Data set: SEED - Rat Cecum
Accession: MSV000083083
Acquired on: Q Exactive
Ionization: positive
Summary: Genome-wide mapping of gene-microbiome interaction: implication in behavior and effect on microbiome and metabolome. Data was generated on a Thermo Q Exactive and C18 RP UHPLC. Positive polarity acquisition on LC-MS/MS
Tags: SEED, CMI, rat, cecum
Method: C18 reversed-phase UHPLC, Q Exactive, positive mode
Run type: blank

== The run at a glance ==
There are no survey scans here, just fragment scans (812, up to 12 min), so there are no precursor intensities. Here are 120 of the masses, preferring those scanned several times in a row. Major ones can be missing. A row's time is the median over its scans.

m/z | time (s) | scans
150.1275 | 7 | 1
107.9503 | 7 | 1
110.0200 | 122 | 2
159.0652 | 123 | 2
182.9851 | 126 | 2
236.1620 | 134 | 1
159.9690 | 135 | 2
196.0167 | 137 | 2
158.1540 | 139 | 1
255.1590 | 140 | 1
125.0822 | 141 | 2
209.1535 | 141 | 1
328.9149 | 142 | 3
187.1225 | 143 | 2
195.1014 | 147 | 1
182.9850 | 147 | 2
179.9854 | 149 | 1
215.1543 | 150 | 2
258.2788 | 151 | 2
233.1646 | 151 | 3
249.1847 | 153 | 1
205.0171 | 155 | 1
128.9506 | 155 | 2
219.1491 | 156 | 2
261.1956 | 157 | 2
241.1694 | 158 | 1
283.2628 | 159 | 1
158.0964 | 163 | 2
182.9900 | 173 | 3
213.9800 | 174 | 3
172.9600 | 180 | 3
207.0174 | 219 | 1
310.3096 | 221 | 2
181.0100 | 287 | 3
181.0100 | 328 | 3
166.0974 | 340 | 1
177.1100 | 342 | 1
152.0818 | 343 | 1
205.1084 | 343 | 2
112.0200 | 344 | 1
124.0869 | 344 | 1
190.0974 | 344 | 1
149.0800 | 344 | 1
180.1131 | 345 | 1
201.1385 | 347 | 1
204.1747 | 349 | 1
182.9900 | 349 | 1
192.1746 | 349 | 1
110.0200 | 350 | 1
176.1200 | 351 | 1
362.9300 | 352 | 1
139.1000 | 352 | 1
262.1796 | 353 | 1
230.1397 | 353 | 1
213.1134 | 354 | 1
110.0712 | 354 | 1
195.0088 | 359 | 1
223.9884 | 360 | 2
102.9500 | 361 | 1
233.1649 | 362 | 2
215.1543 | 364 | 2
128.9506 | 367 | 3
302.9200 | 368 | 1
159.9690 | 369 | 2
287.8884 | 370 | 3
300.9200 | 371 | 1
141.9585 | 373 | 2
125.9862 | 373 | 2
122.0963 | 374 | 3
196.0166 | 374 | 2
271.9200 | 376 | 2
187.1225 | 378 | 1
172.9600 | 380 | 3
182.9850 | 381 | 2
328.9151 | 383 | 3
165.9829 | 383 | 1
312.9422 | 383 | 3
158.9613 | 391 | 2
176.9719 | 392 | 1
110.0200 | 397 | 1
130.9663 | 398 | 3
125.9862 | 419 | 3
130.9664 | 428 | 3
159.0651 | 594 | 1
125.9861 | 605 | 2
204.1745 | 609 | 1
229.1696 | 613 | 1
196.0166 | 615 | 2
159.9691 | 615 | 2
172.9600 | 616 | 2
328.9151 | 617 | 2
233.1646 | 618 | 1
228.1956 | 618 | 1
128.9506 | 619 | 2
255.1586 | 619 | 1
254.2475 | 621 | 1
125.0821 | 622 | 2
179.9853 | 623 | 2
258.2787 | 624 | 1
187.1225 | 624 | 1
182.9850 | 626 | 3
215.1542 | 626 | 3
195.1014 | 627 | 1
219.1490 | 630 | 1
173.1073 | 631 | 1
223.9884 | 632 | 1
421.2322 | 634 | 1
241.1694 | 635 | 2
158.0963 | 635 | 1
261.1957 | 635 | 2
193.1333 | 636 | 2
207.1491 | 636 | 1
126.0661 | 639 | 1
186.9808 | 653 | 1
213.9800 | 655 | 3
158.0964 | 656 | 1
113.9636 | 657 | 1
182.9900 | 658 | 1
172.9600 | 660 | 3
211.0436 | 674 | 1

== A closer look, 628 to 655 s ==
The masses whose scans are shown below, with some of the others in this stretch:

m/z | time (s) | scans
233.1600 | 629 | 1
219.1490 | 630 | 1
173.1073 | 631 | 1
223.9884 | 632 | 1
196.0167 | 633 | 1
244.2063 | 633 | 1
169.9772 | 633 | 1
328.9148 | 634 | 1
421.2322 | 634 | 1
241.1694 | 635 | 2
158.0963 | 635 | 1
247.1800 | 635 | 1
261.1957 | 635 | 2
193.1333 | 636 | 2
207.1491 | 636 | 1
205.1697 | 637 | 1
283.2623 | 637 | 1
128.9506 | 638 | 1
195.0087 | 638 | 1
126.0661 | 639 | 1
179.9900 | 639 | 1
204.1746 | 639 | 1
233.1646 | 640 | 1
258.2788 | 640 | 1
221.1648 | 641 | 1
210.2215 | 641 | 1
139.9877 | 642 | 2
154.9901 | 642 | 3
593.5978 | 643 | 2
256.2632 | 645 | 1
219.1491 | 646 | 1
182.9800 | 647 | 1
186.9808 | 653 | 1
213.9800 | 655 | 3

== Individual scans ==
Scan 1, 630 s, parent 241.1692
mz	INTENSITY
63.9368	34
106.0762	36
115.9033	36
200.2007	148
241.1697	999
Tentative composition C16H21N2+. This scan alone may not settle the call.

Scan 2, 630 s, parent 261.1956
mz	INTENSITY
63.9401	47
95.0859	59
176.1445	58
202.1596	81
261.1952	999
Tentative composition C16H25N2O+.
Annotated peaks: 261.1952: C16H25N2O+ (precursor); 202.1596: C14H20N+ (C2H5NO lost); 95.0859: C7H11+

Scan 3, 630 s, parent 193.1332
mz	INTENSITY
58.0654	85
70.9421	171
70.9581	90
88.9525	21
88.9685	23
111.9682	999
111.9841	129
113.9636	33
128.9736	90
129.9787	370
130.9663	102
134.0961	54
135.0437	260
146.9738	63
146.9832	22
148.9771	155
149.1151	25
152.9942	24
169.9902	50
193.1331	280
Formula: undetermined. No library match.

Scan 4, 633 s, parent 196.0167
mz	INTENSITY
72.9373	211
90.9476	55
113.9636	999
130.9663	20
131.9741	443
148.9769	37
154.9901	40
Likely inorganic or metal-containing ion.

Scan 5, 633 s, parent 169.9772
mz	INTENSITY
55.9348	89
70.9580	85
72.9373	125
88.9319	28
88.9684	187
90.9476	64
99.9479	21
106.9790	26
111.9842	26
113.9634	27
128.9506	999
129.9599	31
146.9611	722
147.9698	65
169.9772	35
Likely inorganic or metal-containing ion.

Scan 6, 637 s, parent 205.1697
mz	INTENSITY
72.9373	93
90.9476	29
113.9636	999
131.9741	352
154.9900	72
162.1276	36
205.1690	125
Tentative composition C13H21N2+. The call may need more than this one scan. Some main peaks are unassigned, so the spectrum may be mixed.

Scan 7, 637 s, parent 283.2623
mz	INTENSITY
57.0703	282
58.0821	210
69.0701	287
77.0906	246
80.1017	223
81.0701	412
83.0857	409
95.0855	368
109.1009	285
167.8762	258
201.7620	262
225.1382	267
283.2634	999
Likely formula C18H34O2 ([M+H]+, ion C18H35O2+).
Annotated peaks: 283.2634: C18H35O2+ (precursor); 109.1009: C8H13+; 95.0855: C7H11+; 83.0857: C6H11+; 81.0701: C6H9+; 69.0701: C5H9+; 57.0703: C4H9+

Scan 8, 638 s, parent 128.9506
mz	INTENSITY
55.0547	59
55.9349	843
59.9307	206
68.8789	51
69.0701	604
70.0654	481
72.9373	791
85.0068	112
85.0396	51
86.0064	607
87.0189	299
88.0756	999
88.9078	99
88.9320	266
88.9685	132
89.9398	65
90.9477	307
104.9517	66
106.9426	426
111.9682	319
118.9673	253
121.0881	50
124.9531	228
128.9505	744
Likely iron adduct ion: FeC2H3NO2+. This scan alone may not settle the call.

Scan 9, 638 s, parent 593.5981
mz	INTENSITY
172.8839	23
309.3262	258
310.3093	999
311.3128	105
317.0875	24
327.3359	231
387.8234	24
[M+H]+ of C38H76N2O2; a weak lead is CCCCCCCCCCCCCCCCCC(=O)NCCNC(=O)CCCCCCCCCCCCCCCCC or something close to it.
Candidates for C38H76N2O2 [M+H]+, with the chance of each: CCCCCCCCCCCCCCCCCC(=O)NCCNC(=O)CCCCCCCCCCCCCCCCC 0.44; other 0.56
Annotated peaks: 327.3359: C20H43N2O+; 310.3093: C20H40NO+; 309.3262: C20H41N2+

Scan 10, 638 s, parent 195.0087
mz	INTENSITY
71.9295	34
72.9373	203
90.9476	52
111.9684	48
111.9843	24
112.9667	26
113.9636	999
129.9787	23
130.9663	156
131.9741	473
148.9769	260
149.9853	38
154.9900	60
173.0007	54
Likely inorganic or metal-containing ion.

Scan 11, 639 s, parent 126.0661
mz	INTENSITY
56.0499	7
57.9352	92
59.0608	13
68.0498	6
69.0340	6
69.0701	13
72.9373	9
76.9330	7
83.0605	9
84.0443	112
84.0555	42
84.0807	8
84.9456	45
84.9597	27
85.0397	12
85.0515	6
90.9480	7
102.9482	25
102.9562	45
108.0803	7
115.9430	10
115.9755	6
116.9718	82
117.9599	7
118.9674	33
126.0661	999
Tentative composition C5H8N3O+. This scan alone may not settle the call.

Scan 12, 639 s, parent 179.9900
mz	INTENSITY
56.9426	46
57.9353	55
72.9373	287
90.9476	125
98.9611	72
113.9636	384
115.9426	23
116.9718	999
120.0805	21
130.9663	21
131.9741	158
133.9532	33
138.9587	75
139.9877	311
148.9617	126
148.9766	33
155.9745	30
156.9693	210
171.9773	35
Likely inorganic or metal-containing ion.

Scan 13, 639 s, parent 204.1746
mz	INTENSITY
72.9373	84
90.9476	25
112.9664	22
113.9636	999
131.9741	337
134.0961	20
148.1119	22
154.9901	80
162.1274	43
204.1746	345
Tentative composition C14H22N+. The call may need more than this one scan. Some main peaks are unassigned, so the spectrum may be mixed.

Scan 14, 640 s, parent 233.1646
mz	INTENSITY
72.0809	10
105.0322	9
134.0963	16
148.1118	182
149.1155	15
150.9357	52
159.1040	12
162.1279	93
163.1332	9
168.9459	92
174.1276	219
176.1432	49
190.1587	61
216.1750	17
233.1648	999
Likely formula C14H20N2O ([M+H]+, ion C14H21N2O+).
Annotated peaks: 233.1648: C14H21N2O+ (precursor); 190.1587: C13H20N+ (HNCO lost); 176.1432: C12H18N+ (C2H3NO lost); 174.1276: C12H16N+ (C2H5NO lost); 162.1279: C11H16N+ (C3H5NO lost); 148.1118: C10H14N+ (C4H7NO lost); 134.0963: C9H12N+ (C5H9NO lost); 72.0809: C4H10N+

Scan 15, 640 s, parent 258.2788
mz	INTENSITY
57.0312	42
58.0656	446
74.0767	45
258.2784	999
Composition C16H36NO+; not identified further.
Annotated peaks: 258.2784: C16H36NO+ (precursor); 58.0656: C3H8N+

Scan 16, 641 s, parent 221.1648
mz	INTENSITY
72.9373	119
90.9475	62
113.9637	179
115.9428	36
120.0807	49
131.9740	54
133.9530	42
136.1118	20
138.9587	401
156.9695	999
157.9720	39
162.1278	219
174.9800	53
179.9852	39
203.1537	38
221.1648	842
Likely inorganic or metal-containing ion.

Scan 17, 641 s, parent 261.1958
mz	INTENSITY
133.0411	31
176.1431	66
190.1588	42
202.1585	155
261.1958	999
Likely formula C16H24N2O ([M+H]+, ion C16H25N2O+).
Annotated peaks: 261.1958: C16H25N2O+ (precursor); 202.1585: C14H20N+ (C2H5NO lost); 190.1588: C13H20N+ (C3H5NO lost); 176.1431: C12H18N+ (C4H7NO lost)

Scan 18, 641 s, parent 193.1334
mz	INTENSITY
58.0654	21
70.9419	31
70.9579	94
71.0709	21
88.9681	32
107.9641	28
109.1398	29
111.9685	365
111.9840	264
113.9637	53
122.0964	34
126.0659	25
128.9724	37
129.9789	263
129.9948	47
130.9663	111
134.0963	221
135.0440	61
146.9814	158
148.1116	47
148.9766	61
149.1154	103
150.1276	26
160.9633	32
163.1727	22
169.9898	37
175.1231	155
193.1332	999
Tentative composition C11H17N2O+. This scan alone may not settle the call.

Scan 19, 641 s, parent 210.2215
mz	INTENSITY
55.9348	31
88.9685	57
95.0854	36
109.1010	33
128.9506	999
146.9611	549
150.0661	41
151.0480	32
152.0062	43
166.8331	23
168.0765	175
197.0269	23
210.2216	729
Tentative composition C14H28N+. This ion alone may not settle the call. Some main peaks are unassigned, so the spectrum may be mixed.

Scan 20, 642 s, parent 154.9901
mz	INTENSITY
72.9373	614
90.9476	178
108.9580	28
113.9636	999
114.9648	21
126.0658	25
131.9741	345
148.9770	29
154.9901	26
Likely inorganic or metal-containing ion.

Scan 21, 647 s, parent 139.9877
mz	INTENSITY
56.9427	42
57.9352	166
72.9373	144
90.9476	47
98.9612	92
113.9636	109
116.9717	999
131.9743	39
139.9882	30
Likely inorganic or metal-containing ion.

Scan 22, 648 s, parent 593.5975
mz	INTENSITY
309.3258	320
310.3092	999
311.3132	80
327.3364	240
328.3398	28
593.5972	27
[M+H]+ of C38H76N2O2; a weak lead is CCCCCCCCCCCCCCCCCC(=O)NCCNC(=O)CCCCCCCCCCCCCCCCC or something close to it.
Candidates for C38H76N2O2 [M+H]+, with the chance of each: CCCCCCCCCCCCCCCCCC(=O)NCCNC(=O)CCCCCCCCCCCCCCCCC 0.44; other 0.56
Annotated peaks: 593.5972: C38H77N2O2+ (precursor); 327.3364: C20H43N2O+; 310.3092: C20H40NO+; 309.3258: C20H41N2+

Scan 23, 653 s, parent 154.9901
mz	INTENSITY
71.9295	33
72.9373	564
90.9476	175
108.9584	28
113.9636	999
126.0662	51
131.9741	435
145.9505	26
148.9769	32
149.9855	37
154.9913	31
Likely inorganic or metal-containing ion.

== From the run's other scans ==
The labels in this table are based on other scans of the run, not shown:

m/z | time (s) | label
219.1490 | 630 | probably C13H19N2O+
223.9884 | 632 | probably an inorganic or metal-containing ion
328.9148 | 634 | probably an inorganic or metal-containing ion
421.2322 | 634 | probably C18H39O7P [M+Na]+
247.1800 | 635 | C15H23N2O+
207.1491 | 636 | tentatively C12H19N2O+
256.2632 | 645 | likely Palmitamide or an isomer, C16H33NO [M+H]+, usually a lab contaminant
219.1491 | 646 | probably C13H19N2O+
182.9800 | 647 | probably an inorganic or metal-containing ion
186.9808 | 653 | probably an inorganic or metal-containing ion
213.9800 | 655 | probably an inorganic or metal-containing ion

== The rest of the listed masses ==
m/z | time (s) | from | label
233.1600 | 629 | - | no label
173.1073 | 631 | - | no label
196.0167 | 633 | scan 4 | probably an inorganic or metal-containing ion
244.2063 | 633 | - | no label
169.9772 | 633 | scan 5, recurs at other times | probably an inorganic or metal-containing ion (perhaps background, or a peak's tail)
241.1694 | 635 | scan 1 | tentatively C16H21N2+
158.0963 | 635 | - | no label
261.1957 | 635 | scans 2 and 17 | probably C16H24N2O [M+H]+
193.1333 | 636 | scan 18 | tentatively C11H17N2O+
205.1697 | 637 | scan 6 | tentatively C13H21N2+ (the spectrum may be mixed)
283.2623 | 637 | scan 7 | probably C18H34O2 [M+H]+
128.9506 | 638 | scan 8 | probably an iron adduct ion
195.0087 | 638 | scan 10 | probably an inorganic or metal-containing ion
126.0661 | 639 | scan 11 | tentatively C5H8N3O+
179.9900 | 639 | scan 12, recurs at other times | probably an inorganic or metal-containing ion (perhaps background, or a peak's tail)
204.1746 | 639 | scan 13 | tentatively C14H22N+ (the spectrum may be mixed)
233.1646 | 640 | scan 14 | probably C14H20N2O [M+H]+
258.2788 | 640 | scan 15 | C16H36NO+
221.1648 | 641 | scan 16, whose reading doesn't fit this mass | no label
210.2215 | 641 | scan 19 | tentatively C14H28N+ (the spectrum may be mixed)
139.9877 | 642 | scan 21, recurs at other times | probably an inorganic or metal-containing ion (perhaps background, or a peak's tail)
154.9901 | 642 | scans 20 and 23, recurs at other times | probably an inorganic or metal-containing ion (perhaps background, or a peak's tail)
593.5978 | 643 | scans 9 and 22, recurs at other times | tentatively CCCCCCCCCCCCCCCCCC(=O)NCCNC(=O)CCCCCCCCCCCCCCCCC or an isomer, C38H76N2O2 [M+H]+, usually a lab contaminant (perhaps background, or a peak's tail)